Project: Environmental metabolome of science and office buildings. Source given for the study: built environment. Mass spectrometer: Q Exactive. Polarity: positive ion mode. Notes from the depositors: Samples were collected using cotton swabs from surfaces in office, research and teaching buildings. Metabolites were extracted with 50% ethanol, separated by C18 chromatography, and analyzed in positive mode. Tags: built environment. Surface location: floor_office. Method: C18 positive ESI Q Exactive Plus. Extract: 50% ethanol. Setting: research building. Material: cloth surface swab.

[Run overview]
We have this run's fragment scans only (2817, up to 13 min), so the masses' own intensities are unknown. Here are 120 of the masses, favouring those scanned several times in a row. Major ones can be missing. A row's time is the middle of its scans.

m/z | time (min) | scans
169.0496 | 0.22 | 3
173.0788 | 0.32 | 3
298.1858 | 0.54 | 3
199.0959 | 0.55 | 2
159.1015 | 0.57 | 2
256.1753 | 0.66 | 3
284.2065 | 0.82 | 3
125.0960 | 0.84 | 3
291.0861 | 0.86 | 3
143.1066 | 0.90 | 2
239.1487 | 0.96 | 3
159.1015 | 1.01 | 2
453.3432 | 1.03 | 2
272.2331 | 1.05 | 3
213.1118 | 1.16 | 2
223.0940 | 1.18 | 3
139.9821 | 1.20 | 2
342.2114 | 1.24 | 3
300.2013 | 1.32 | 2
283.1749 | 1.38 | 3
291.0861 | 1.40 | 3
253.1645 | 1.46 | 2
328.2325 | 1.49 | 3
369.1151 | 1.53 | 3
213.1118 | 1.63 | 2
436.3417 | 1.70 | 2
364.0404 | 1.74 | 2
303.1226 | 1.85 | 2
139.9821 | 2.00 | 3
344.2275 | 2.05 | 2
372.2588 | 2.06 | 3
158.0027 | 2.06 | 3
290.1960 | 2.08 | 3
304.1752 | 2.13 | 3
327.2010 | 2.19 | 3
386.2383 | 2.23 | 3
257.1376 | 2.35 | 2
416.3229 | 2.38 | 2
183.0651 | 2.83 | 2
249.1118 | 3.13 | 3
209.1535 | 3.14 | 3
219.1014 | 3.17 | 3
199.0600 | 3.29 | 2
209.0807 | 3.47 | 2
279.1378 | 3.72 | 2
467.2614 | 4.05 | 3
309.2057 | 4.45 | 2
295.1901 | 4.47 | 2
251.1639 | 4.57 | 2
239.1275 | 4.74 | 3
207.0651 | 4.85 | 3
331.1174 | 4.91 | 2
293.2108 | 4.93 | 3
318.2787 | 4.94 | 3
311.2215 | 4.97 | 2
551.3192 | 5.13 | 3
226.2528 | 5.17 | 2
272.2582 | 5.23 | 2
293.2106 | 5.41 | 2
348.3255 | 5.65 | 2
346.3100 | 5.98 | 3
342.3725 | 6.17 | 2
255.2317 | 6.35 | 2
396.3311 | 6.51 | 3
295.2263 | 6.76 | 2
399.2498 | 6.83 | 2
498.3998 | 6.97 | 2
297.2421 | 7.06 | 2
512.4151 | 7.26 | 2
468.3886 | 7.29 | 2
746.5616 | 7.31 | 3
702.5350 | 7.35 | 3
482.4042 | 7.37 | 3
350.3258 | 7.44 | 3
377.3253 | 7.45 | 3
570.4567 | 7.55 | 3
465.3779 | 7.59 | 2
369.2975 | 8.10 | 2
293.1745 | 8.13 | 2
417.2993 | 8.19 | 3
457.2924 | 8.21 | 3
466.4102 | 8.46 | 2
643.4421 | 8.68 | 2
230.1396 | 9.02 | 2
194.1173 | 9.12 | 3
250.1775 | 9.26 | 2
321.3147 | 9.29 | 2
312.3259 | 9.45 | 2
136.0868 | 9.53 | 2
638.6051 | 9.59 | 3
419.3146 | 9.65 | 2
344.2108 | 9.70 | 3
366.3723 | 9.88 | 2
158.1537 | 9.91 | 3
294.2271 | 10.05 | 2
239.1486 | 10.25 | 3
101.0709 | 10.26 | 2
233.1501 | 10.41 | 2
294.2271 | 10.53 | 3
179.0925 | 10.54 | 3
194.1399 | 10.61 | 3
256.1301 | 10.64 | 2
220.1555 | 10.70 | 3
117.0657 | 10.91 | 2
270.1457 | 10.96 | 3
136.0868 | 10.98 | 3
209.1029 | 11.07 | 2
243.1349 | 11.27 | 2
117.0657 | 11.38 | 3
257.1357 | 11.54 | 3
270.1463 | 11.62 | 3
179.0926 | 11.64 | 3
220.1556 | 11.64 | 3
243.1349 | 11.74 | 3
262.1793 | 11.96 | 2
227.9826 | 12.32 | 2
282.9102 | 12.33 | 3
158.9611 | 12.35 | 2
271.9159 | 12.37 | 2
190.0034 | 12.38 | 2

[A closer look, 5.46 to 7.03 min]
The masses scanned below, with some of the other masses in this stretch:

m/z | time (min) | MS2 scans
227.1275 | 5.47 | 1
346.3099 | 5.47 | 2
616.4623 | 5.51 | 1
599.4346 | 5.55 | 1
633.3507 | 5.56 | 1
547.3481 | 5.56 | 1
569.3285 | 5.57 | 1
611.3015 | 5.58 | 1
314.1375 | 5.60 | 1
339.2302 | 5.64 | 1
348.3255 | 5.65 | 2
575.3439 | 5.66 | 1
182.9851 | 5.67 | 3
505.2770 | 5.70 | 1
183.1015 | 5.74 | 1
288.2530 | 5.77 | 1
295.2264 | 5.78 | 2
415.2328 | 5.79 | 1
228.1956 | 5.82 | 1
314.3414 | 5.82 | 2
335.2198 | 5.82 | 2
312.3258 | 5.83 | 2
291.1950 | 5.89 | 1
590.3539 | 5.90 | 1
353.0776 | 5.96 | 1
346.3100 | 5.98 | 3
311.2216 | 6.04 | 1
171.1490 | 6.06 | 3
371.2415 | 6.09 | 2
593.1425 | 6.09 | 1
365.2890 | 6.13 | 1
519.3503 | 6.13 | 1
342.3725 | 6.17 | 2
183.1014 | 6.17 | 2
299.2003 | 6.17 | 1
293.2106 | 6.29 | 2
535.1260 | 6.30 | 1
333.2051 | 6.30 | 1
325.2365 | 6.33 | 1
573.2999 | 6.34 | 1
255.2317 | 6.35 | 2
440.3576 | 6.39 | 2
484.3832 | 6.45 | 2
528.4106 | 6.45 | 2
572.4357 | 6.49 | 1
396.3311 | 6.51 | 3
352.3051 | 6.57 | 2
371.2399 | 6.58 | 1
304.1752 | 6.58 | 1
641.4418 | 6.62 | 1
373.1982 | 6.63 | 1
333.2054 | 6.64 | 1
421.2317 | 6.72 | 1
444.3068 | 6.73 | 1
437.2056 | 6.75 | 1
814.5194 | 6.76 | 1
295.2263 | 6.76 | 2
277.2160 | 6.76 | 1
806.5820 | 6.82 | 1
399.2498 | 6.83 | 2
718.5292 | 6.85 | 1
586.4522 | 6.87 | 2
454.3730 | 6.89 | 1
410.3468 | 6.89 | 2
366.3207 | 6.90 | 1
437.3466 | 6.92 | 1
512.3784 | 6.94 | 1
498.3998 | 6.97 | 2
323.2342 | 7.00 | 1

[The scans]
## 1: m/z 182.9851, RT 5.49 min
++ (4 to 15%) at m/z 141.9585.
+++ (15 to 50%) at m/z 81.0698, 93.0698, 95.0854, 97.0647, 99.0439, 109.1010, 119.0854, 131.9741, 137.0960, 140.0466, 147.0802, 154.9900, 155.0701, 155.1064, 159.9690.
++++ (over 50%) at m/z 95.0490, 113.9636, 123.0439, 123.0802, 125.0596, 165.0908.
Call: Likely iron adduct ion: FeC5H7N2O2+. A better scan would help confirm this.

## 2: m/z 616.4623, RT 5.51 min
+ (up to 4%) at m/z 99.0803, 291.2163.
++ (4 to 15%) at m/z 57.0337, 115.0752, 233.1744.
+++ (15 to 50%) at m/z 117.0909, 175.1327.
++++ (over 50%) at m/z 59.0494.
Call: Likely PPG (10), CC(O)COC(C)COC(C)COC(C)COC(C)COC(C)COC(C)COC(C)COC(C)COC(C)CO (C30H62O11, [M+NH4]+). Class: Organooxygen compounds.
Structure candidates for C30H62O11 [M+NH4]+, most likely first: PPG (10), CC(O)COC(C)COC(C)COC(C)COC(C)COC(C)COC(C)COC(C)COC(C)COC(C)CO 0.81; CC(O)COC(C)COC(C)COC(C)COC(C)COCC(C)OCC(C)OCC(C)OCC(C)OCC(C)O 0.06; not listed 0.13
Annotated peaks: m/z 233.1744 C12H25O4+; m/z 175.1327 C9H19O3+; m/z 117.0909 C6H13O2+; m/z 115.0752 C6H11O2+; m/z 59.0494 C3H7O+; m/z 57.0337 C3H5O+

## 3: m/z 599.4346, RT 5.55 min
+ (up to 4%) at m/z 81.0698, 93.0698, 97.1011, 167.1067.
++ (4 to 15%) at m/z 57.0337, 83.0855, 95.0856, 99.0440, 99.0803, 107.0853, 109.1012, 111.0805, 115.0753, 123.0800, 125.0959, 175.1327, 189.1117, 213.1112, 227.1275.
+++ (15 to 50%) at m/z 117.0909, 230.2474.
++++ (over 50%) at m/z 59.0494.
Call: Elutes with scan 2, and together they fit one molecule, C30H62O11, as [M+NH4]+ there and [M+H]+ here. [M+H]+ of C30H62O11; best candidate, uncertain: PPG (10), CC(O)COC(C)COC(C)COC(C)COC(C)COC(C)COC(C)COC(C)COC(C)COC(C)CO. Class: Organooxygen compounds.
Structure candidates for C30H62O11 [M+H]+, most likely first: PPG (10), CC(O)COC(C)COC(C)COC(C)COC(C)COC(C)COC(C)COC(C)COC(C)COC(C)CO 0.56; not listed 0.44
Annotated peaks: m/z 227.1275 C12H19O4+; m/z 213.1112 C11H17O4+; m/z 189.1117 C9H17O4+; m/z 175.1327 C9H19O3+; m/z 125.0959 C8H13O+; m/z 123.0800 C8H11O+; m/z 117.0909 C6H13O2+; m/z 115.0753 C6H11O2+; m/z 111.0805 C7H11O+; m/z 109.1012 C8H13+; m/z 107.0853 C8H11+; m/z 99.0803 C6H11O+; m/z 99.0440 C5H7O2+; m/z 95.0856 C7H11+; m/z 83.0855 C6H11+; m/z 59.0494 C3H7O+; m/z 57.0337 C3H5O+

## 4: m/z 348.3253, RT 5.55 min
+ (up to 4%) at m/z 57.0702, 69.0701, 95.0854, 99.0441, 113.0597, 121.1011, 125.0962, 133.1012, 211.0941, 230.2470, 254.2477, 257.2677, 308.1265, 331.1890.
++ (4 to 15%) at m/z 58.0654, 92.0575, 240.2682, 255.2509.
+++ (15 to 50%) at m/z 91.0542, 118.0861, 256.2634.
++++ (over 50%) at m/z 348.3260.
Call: C23H42NO+; most likely C23H42NO as [M]+. No structure assigned.
Structure candidates for C23H42NO [M]+, most likely first: CCCCCCCCCCCCC(O)C[N+](C)(C)Cc1ccccc1 (in silico) 0.08; CC(O)CCCCCCCCCCCC[N+](C)(C)Cc1ccccc1 (in silico) 0.03; not listed 0.89
Annotated peaks: m/z 348.3260 precursor; m/z 256.2634 C16H34NO+; m/z 254.2477 C16H32NO+; m/z 240.2682 C16H34N+; m/z 230.2470 C14H32NO+; m/z 125.0962 C8H13O+; m/z 121.1011 C9H13+; m/z 95.0854 C7H11+; m/z 91.0542 C7H7+; m/z 58.0654 C3H8N+; m/z 57.0702 C4H9+

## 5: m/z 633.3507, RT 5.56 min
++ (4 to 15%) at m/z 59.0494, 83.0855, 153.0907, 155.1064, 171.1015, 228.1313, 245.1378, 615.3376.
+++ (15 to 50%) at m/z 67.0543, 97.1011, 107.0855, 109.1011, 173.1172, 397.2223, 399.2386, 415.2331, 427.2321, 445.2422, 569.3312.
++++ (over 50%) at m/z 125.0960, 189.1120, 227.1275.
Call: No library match. Candidate ion formulas, none certain: C35H50N2NaO7+ 0.39; C32H49N4O9+ 0.09. By mass alone: 173.1172 C9H17O3+, 171.1015 C9H15O3+, 155.1064 C9H15O2+, 125.0960 C8H13O+, 109.1011 C8H13+, 107.0855 C8H11+, 97.1011 C7H13+, 83.0855 C6H11+, 67.0543 C5H7+, 59.0494 C3H7O+.

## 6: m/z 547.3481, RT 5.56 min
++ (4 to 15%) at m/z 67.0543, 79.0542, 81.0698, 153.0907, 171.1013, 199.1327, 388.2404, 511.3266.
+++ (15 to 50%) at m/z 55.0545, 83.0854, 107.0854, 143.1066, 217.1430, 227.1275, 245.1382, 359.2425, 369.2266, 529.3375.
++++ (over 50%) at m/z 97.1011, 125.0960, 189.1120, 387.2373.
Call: C28H51O10+; most likely C28H50O10 as [M+H]+. No structure assigned.
Annotated peaks: m/z 529.3375 C28H49O9+; m/z 511.3266 C28H47O8+; m/z 387.2373 C20H35O7+; m/z 369.2266 C20H33O6+; m/z 359.2425 C19H35O6+; m/z 245.1382 C12H21O5+; m/z 227.1275 C12H19O4+; m/z 217.1430 C11H21O4+; m/z 199.1327 C11H19O3+; m/z 189.1120 C9H17O4+; m/z 171.1013 C9H15O3+; m/z 153.0907 C9H13O2+; m/z 143.1066 C8H15O2+; m/z 125.0960 C8H13O+; m/z 107.0854 C8H11+; m/z 97.1011 C7H13+; m/z 83.0854 C6H11+; m/z 81.0698 C6H9+; m/z 79.0542 C6H7+; m/z 67.0543 C5H7+; m/z 55.0545 C4H7+

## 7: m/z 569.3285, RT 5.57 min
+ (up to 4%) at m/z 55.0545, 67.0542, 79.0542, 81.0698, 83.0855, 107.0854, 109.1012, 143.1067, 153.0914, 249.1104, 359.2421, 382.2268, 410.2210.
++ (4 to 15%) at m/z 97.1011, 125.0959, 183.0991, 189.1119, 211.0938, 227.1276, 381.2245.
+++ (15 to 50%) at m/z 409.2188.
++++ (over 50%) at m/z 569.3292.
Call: Elutes with scan 6, and together they fit one molecule, C28H50O10, as [M+H]+ there and [M+Na]+ here. The ion is then C28H50NaO10+.
Annotated peaks: m/z 569.3292 precursor; m/z 409.2188 C20H34NaO7+; m/z 381.2245 C19H34NaO6+; m/z 359.2421 C19H35O6+; m/z 249.1104 C12H18NaO4+; m/z 227.1276 C12H19O4+; m/z 211.0938 C9H16NaO4+; m/z 189.1119 C9H17O4+; m/z 183.0991 C8H16NaO3+; m/z 153.0914 C9H13O2+; m/z 143.1067 C8H15O2+; m/z 125.0959 C8H13O+; m/z 109.1012 C8H13+; m/z 107.0854 C8H11+; m/z 97.1011 C7H13+; m/z 83.0855 C6H11+; m/z 81.0698 C6H9+; m/z 79.0542 C6H7+; m/z 67.0542 C5H7+; m/z 55.0545 C4H7+

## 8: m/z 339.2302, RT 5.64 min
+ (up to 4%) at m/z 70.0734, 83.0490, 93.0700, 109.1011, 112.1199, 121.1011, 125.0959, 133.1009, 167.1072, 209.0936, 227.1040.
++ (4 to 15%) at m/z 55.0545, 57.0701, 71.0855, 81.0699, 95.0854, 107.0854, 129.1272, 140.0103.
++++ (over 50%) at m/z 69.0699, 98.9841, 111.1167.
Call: C16H36O5P+; most likely C16H35O5P as [M+H]+. No structure assigned. Class: Organic phosphoric acids and derivatives.
Annotated peaks: m/z 129.1272 C8H17O+; m/z 111.1167 C8H15+; m/z 107.0854 C8H11+; m/z 98.9841 H4O4P+; m/z 95.0854 C7H11+; m/z 81.0699 C6H9+; m/z 71.0855 C5H11+; m/z 69.0699 C5H9+; m/z 57.0701 C4H9+; m/z 55.0545 C4H7+

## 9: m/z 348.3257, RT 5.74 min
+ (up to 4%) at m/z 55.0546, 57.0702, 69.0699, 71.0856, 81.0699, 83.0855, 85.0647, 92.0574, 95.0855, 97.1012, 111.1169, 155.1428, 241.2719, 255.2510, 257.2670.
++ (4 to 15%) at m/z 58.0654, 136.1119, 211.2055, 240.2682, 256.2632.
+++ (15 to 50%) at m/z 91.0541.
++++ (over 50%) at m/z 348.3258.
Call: Ion formula C23H42NO+; adduct and structure open. Class: Benzene and substituted derivatives.
Annotated peaks: m/z 348.3258 precursor; m/z 256.2632 C16H34NO+; m/z 240.2682 C16H34N+; m/z 211.2055 C14H27O+; m/z 136.1119 C9H14N+; m/z 97.1012 C7H13+; m/z 95.0855 C7H11+; m/z 91.0541 C7H7+; m/z 83.0855 C6H11+; m/z 81.0699 C6H9+; m/z 71.0856 C5H11+; m/z 69.0699 C5H9+; m/z 58.0654 C3H8N+; m/z 57.0702 C4H9+

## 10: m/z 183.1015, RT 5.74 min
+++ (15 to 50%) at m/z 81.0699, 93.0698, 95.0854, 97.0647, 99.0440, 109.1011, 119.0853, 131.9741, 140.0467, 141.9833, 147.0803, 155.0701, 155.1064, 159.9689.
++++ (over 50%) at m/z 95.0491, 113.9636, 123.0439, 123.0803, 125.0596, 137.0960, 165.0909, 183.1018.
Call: Ion formula C10H15O3+; adduct and structure open.
Annotated peaks: m/z 183.1018 precursor; m/z 165.0909 C10H13O2+; m/z 155.1064 C9H15O2+; m/z 155.0701 C8H11O3+; m/z 147.0803 C10H11O+; m/z 140.0467 C7H8O3+•; m/z 137.0960 C9H13O+; m/z 125.0596 C7H9O2+; m/z 123.0803 C8H11O+; m/z 123.0439 C7H7O2+; m/z 119.0853 C9H11+; m/z 109.1011 C8H13+; m/z 99.0440 C5H7O2+; m/z 97.0647 C6H9O+; m/z 95.0854 C7H11+; m/z 95.0491 C6H7O+; m/z 93.0698 C7H9+; m/z 81.0699 C6H9+

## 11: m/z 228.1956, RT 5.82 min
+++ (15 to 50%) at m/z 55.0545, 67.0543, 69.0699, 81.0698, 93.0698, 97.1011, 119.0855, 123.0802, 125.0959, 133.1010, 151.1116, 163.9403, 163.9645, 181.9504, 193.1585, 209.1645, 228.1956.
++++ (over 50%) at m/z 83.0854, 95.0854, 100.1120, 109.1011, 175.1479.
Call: Ion formula C13H26NO2+; adduct and structure open.
Annotated peaks: m/z 228.1956 precursor; m/z 193.1585 C13H21O+; m/z 175.1479 C13H19+; m/z 151.1116 C10H15O+; m/z 133.1010 C10H13+; m/z 125.0959 C8H13O+; m/z 123.0802 C8H11O+; m/z 119.0855 C9H11+; m/z 109.1011 C8H13+; m/z 100.1120 C6H14N+; m/z 97.1011 C7H13+; m/z 95.0854 C7H11+; m/z 93.0698 C7H9+; m/z 83.0854 C6H11+; m/z 81.0698 C6H9+; m/z 69.0699 C5H9+; m/z 67.0543 C5H7+; m/z 55.0545 C4H7+

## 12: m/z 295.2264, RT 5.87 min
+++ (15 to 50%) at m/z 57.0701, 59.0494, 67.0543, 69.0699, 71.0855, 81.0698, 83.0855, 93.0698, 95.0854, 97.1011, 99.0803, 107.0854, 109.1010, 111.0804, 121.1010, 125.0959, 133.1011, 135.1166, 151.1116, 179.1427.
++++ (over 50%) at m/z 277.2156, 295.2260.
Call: Ion formula C18H31O3+; adduct and structure open.
Annotated peaks: m/z 295.2260 precursor; m/z 277.2156 C18H29O2+; m/z 179.1427 C12H19O+; m/z 151.1116 C10H15O+; m/z 135.1166 C10H15+; m/z 133.1011 C10H13+; m/z 125.0959 C8H13O+; m/z 121.1010 C9H13+; m/z 111.0804 C7H11O+; m/z 109.1010 C8H13+; m/z 107.0854 C8H11+; m/z 99.0803 C6H11O+; m/z 97.1011 C7H13+; m/z 95.0854 C7H11+; m/z 93.0698 C7H9+; m/z 83.0855 C6H11+; m/z 81.0698 C6H9+; m/z 71.0855 C5H11+; m/z 69.0699 C5H9+; m/z 67.0543 C5H7+; m/z 59.0494 C3H7O+; m/z 57.0701 C4H9+

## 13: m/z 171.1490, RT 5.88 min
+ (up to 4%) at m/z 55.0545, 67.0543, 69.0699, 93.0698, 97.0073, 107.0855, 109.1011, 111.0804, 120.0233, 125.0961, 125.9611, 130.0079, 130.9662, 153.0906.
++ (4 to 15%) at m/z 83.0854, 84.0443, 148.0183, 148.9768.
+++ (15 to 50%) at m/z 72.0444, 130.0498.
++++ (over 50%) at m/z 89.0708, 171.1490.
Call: C9H19N2O+; most likely C9H18N2O as [M+H]+. No structure assigned.
Structure candidates for C9H18N2O [M+H]+, most likely first: 3-Cyclohexyl-1,1-dimethylurea, CN(C)C(=O)NC1CCCCC1 0.14; not listed 0.86
Annotated peaks: m/z 171.1490 precursor; m/z 125.0961 C8H13O+; m/z 109.1011 C8H13+; m/z 89.0708 C3H9N2O+; m/z 84.0443 C4H6NO+; m/z 83.0854 C6H11+; m/z 72.0444 C3H6NO+; m/z 55.0545 C4H7+

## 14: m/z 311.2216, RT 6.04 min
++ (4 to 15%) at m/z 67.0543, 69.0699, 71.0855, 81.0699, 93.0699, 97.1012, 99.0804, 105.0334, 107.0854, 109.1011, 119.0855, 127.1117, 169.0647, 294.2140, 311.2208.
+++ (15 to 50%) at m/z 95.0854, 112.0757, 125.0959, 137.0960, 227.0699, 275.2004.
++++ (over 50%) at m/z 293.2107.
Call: Ion formula C18H31O4+; adduct and structure open.
Annotated peaks: m/z 311.2208 precursor; m/z 293.2107 C18H29O3+; m/z 275.2004 C18H27O2+; m/z 137.0960 C9H13O+; m/z 127.1117 C8H15O+; m/z 125.0959 C8H13O+; m/z 119.0855 C9H11+; m/z 109.1011 C8H13+; m/z 107.0854 C8H11+; m/z 105.0334 C7H5O+; m/z 99.0804 C6H11O+; m/z 97.1012 C7H13+; m/z 95.0854 C7H11+; m/z 93.0699 C7H9+; m/z 81.0699 C6H9+; m/z 71.0855 C5H11+; m/z 69.0699 C5H9+; m/z 67.0543 C5H7+

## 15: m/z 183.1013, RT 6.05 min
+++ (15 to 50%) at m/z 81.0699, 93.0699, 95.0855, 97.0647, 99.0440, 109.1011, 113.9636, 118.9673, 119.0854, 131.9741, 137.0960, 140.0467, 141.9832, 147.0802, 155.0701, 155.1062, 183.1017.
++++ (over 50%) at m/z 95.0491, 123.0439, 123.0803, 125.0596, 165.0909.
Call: C10H15O3+; most likely C10H14O3 as [M+H]+. No structure assigned.
Annotated peaks: m/z 183.1017 precursor; m/z 165.0909 C10H13O2+; m/z 155.1062 C9H15O2+; m/z 155.0701 C8H11O3+; m/z 147.0802 C10H11O+; m/z 140.0467 C7H8O3+•; m/z 137.0960 C9H13O+; m/z 125.0596 C7H9O2+; m/z 123.0803 C8H11O+; m/z 123.0439 C7H7O2+; m/z 119.0854 C9H11+; m/z 109.1011 C8H13+; m/z 99.0440 C5H7O2+; m/z 97.0647 C6H9O+; m/z 95.0855 C7H11+; m/z 95.0491 C6H7O+; m/z 93.0699 C7H9+; m/z 81.0699 C6H9+

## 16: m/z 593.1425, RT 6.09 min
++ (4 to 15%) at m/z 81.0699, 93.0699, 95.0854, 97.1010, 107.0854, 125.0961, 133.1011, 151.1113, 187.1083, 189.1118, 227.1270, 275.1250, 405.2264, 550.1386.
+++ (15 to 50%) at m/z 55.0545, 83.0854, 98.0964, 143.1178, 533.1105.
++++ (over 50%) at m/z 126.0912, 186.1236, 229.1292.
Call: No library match. Formula: undetermined. By mass alone: 151.1113 C10H15O+, 143.1178 C7H15N2O+, 133.1011 C10H13+, 126.0912 C7H12NO+, 125.0961 C8H13O+, 107.0854 C8H11+, 98.0964 C6H12N+, 97.1010 C7H13+, 95.0854 C7H11+, 93.0699 C7H9+, 83.0854 C6H11+, 81.0699 C6H9+, 55.0545 C4H7+.

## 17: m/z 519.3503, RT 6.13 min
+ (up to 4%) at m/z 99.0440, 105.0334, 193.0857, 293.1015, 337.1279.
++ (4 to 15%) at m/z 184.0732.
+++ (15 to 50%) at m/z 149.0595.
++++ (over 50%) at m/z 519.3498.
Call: C25H52NaO9+; most likely C25H52O9 as [M+Na]+. No structure assigned. Class: Organooxygen compounds. Another ion of the same compound would help confirm this.
Annotated peaks: m/z 519.3498 precursor; m/z 193.0857 C11H13O3+; m/z 149.0595 C9H9O2+; m/z 105.0334 C7H5O+; m/z 99.0440 C5H7O2+

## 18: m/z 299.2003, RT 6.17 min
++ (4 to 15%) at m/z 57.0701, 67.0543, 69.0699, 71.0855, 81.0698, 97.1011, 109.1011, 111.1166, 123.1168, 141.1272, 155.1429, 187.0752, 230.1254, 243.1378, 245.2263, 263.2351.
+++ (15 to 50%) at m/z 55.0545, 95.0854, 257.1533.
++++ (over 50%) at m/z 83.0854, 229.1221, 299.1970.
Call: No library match. Candidate ion formulas, none certain: C20H27O2+ 0.85. Under C20H27O2+: assigned ions: 257.1533 C17H21O2+, 243.1378 C16H19O2+, 229.1221 C15H17O2+, 187.0752 C12H11O2+, 155.1429 C10H19O+, 141.1272 C9H17O+, 123.1168 C9H15+, 111.1166 C8H15+, 109.1011 C8H13+, 97.1011 C7H13+, 95.0854 C7H11+, 83.0854 C6H11+, 81.0698 C6H9+, 71.0855 C5H11+, 69.0699 C5H9+, 67.0543 C5H7+, 57.0701 C4H9+, 55.0545 C4H7+. Neutral losses: C3H6 to 257.1533, C4H8 to 243.1378.

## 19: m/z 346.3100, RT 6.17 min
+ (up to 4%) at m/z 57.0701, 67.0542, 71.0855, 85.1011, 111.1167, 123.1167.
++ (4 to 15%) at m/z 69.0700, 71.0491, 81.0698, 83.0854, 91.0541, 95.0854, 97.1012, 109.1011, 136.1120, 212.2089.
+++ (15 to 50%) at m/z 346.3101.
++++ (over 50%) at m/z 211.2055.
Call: Tentative composition C23H40NO+.
Structure candidates for C23H40NO [M]+, most likely first: CCCCCCCCCCC(=O)CCC[N+](C)(C)Cc1ccccc1 (in silico) 0.22; not listed 0.78
Annotated peaks: m/z 346.3101 precursor; m/z 211.2055 C14H27O+; m/z 136.1120 C9H14N+; m/z 109.1011 C8H13+; m/z 97.1012 C7H13+; m/z 95.0854 C7H11+; m/z 91.0541 C7H7+; m/z 83.0854 C6H11+; m/z 81.0698 C6H9+; m/z 71.0491 C4H7O+; m/z 69.0700 C5H9+

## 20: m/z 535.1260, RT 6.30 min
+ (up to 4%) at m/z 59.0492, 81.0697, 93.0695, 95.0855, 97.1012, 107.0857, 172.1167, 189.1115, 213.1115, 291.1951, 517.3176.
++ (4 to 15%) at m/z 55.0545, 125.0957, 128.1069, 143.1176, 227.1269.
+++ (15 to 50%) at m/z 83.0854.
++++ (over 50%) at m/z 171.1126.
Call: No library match. Formula: undetermined. By mass alone: 171.1126 C8H15N2O2+, 128.1069 C7H14NO+, 83.0854 C6H11+, 55.0545 C4H7+.

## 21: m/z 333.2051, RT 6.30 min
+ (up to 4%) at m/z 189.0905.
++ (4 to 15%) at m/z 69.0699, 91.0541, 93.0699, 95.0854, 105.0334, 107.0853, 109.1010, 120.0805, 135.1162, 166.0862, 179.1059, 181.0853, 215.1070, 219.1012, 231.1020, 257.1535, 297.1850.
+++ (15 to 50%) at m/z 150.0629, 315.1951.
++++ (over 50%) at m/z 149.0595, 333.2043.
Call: Tentative composition C20H29O4+.
Annotated peaks: m/z 333.2043 precursor; m/z 315.1951 C20H27O3+; m/z 297.1850 C20H25O2+; m/z 257.1535 C17H21O2+; m/z 231.1020 C14H15O3+; m/z 219.1012 C13H15O3+; m/z 215.1070 C14H15O2+; m/z 181.0853 C10H13O3+; m/z 179.1059 C11H15O2+; m/z 149.0595 C9H9O2+; m/z 135.1162 C10H15+; m/z 109.1010 C8H13+; m/z 107.0853 C8H11+; m/z 105.0334 C7H5O+; m/z 95.0854 C7H11+; m/z 93.0699 C7H9+; m/z 91.0541 C7H7+; m/z 69.0699 C5H9+

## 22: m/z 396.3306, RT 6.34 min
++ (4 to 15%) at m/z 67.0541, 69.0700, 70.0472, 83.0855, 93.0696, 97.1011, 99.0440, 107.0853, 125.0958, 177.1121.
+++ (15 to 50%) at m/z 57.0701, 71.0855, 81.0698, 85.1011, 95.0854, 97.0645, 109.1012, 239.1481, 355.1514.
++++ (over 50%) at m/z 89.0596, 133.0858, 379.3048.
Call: Tentatively 2-[2-[2-[2-(2-decoxyethoxy)ethoxy]ethoxy]ethoxy]ethanol, CCCCCCCCCCOCCOCCOCCOCCOCCO or a related isomer (C20H42O6, [M+NH4]+). Class: Organooxygen compounds.
Structure candidates for C20H42O6 [M+NH4]+, most likely first: 2-[2-[2-[2-(2-decoxyethoxy)ethoxy]ethoxy]ethoxy]ethanol, CCCCCCCCCCOCCOCCOCCOCCOCCO 0.32; CCCCCCC(C)CCOCCOCCOCCOCCOCCO 0.05; CCCCCCCC(C)COCCOCCOCCOCCOCCO 0.03; not listed 0.60
Annotated peaks: m/z 379.3048 C20H43O6+; m/z 239.1481 C10H23O6+; m/z 177.1121 C8H17O4+; m/z 133.0858 C6H13O3+; m/z 125.0958 C8H13O+; m/z 109.1012 C8H13+; m/z 107.0853 C8H11+; m/z 99.0440 C5H7O2+; m/z 97.1011 C7H13+; m/z 97.0645 C6H9O+; m/z 95.0854 C7H11+; m/z 93.0696 C7H9+; m/z 89.0596 C4H9O2+; m/z 85.1011 C6H13+; m/z 83.0855 C6H11+; m/z 81.0698 C6H9+; m/z 71.0855 C5H11+; m/z 69.0700 C5H9+; m/z 67.0541 C5H7+; m/z 57.0701 C4H9+

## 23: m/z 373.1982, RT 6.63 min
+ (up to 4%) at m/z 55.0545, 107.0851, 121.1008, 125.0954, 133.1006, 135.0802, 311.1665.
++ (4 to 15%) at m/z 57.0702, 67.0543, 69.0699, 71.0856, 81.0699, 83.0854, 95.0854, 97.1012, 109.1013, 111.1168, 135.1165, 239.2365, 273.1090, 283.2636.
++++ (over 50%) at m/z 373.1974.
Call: C20H30NaO5+; most likely C20H30O5 as [M+Na]+. No structure assigned.
Annotated peaks: m/z 373.1974 precursor; m/z 273.1090 C14H18NaO4+; m/z 135.1165 C10H15+; m/z 135.0802 C9H11O+; m/z 133.1006 C10H13+; m/z 125.0954 C8H13O+; m/z 121.1008 C9H13+; m/z 111.1168 C8H15+; m/z 109.1013 C8H13+; m/z 107.0851 C8H11+; m/z 97.1012 C7H13+; m/z 95.0854 C7H11+; m/z 83.0854 C6H11+; m/z 81.0699 C6H9+; m/z 71.0856 C5H11+; m/z 69.0699 C5H9+; m/z 67.0543 C5H7+; m/z 57.0702 C4H9+; m/z 55.0545 C4H7+

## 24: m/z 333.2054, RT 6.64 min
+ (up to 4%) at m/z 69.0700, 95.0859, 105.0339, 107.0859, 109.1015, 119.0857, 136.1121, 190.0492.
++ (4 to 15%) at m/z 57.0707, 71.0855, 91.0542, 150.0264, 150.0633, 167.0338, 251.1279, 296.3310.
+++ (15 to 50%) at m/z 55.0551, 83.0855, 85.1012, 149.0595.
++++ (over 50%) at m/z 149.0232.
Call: C20H29O4+; most likely C20H28O4 as [M+H]+. No structure assigned. Class: Benzene and substituted derivatives.
Annotated peaks: m/z 251.1279 C14H19O4+; m/z 167.0338 C8H7O4+; m/z 149.0595 C9H9O2+; m/z 149.0232 C8H5O3+; m/z 91.0542 C7H7+; m/z 85.1012 C6H13+; m/z 83.0855 C6H11+; m/z 71.0855 C5H11+; m/z 57.0707 C4H9+; m/z 55.0551 C4H7+

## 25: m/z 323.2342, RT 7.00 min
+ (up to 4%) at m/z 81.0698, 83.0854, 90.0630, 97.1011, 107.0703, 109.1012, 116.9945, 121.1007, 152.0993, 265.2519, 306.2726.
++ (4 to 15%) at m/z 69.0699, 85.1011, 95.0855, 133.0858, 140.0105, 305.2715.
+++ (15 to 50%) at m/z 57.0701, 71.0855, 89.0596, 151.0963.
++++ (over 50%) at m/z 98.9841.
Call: C16H36O4P+; most likely C16H35O4P as [M+H]+. No structure assigned. Class: Organic phosphoric acids and derivatives.
Annotated peaks: m/z 98.9841 H4O4P+; m/z 95.0855 C7H11+; m/z 85.1011 C6H13+; m/z 71.0855 C5H11+; m/z 69.0699 C5H9+; m/z 57.0701 C4H9+

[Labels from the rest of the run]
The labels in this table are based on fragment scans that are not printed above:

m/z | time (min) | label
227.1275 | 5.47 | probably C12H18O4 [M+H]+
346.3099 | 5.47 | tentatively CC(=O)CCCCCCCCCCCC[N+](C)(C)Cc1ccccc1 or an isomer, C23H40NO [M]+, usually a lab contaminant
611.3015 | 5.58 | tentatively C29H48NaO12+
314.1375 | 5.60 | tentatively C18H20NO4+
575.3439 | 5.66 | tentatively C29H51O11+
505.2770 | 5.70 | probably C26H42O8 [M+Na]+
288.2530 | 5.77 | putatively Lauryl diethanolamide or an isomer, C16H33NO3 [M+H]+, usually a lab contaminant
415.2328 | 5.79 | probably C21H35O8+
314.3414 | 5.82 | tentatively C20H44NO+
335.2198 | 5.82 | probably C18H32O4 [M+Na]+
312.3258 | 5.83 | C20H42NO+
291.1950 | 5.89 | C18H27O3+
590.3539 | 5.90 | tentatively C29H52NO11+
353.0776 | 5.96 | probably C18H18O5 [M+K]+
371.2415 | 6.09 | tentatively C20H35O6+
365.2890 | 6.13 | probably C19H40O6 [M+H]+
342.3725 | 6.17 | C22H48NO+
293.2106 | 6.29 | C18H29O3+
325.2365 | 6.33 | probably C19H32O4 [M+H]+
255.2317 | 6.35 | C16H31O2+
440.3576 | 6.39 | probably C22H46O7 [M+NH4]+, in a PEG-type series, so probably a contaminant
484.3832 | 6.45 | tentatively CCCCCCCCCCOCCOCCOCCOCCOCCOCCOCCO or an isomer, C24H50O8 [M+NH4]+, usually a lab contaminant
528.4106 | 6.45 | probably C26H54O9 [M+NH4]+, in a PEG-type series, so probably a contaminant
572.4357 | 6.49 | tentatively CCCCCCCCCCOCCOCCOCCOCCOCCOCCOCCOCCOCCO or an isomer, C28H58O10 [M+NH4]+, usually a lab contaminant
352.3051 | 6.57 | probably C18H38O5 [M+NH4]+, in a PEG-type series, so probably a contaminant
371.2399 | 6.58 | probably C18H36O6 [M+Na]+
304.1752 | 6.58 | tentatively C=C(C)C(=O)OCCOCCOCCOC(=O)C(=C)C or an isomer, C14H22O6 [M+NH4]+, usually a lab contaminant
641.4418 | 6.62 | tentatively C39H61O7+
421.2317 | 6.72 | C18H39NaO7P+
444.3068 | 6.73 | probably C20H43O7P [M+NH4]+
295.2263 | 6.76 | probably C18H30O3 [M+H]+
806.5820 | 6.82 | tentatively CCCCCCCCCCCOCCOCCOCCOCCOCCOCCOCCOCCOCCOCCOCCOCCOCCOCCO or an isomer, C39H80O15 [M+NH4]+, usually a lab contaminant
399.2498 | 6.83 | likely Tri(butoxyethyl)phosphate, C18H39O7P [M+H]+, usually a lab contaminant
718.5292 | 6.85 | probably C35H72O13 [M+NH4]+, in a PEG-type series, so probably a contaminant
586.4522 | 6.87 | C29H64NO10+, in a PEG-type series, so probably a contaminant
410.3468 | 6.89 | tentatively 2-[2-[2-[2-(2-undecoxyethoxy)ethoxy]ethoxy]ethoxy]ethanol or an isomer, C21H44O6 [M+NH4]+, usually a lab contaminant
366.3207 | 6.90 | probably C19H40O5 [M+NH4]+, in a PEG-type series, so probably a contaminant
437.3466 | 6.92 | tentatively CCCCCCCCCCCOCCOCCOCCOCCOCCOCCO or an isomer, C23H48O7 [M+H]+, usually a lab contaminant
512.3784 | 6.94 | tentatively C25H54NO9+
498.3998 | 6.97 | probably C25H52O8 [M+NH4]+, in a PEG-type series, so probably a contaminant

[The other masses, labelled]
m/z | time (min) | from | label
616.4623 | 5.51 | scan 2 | likely PPG (10), C30H62O11 [M+NH4]+, usually a lab contaminant
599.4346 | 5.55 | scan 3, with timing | probably [M+H]+ of the molecule that gives 616.4623 (likely PPG (10)), usually a lab contaminant
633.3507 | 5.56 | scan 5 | unknown
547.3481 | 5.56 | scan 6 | probably C28H50O10 [M+H]+
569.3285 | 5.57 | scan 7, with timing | probably [M+Na]+ of the molecule that gives 547.3481 (C28H50O10)
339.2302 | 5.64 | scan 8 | probably C16H35O5P [M+H]+
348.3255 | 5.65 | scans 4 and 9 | probably C23H42NO [M]+
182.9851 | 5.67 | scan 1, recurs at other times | probably an iron adduct ion (perhaps background, or a peak's tail)
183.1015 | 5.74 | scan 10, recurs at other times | C10H15O3+ (perhaps background, or a peak's tail)
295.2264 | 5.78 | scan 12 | C18H31O3+
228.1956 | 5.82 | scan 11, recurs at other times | C13H26NO2+ (perhaps background, or a peak's tail)
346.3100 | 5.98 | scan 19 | tentatively C23H40NO+
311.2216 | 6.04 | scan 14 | C18H31O4+
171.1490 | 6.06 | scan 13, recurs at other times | probably C9H18N2O [M+H]+ (perhaps background, or a peak's tail)
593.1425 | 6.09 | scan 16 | unknown
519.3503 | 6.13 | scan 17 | probably C25H52O9 [M+Na]+
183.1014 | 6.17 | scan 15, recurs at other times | probably C10H14O3 [M+H]+ (perhaps background, or a peak's tail)
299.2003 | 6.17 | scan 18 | unknown
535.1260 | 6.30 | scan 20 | unknown
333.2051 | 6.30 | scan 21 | tentatively C20H29O4+
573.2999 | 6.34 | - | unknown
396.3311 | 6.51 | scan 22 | tentatively 2-[2-[2-[2-(2-decoxyethoxy)ethoxy]ethoxy]ethoxy]ethanol or an isomer, C20H42O6 [M+NH4]+, usually a lab contaminant
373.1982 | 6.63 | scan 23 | probably C20H30O5 [M+Na]+
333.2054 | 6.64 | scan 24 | probably C20H28O4 [M+H]+
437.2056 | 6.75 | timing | probably [M+K]+ of the molecule that gives 399.2498 (likely Tri(butoxyethyl)phosphate), usually a lab contaminant
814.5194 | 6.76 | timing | probably [2M+NH4]+ of the molecule that gives 399.2498 (likely Tri(butoxyethyl)phosphate), usually a lab contaminant
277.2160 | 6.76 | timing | probably [M+H-H2O]+ of the molecule that gives 295.2263 (C18H30O3)
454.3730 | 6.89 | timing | probably [M+NH4]+ of the molecule that gives 437.3466 (tentatively CCCCCCCCCCCOCCOCCOCCOCCOCCOCCO or an isomer), usually a lab contaminant
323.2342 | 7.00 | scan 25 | probably C16H35O4P [M+H]+

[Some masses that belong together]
- At 5.51 min, 2 masses probably come from one molecule, likely PPG (10) (C30H62O11), usually a lab contaminant: 616.4623 [M+NH4]+ and 599.4346 [M+H]+.
- At 5.56 min, 2 masses probably come from one molecule, C28H50O10: 547.3481 [M+H]+ and 569.3285 [M+Na]+.
- At 6.76 min, 2 masses probably come from one molecule, C18H30O3: 295.2263 [M+H]+ and 277.2160 [M+H-H2O]+.
- At 6.83 min, 3 masses probably come from one molecule, likely Tri(butoxyethyl)phosphate (C18H39O7P), usually a lab contaminant: 399.2498 [M+H]+, 437.2056 [M+K]+ and 814.5194 [2M+NH4]+.
- At 6.92 min, 2 masses probably come from one molecule, tentatively CCCCCCCCCCCOCCOCCOCCOCCOCCOCCO or an isomer (C23H48O7), usually a lab contaminant: 437.3466 [M+H]+ and 454.3730 [M+NH4]+.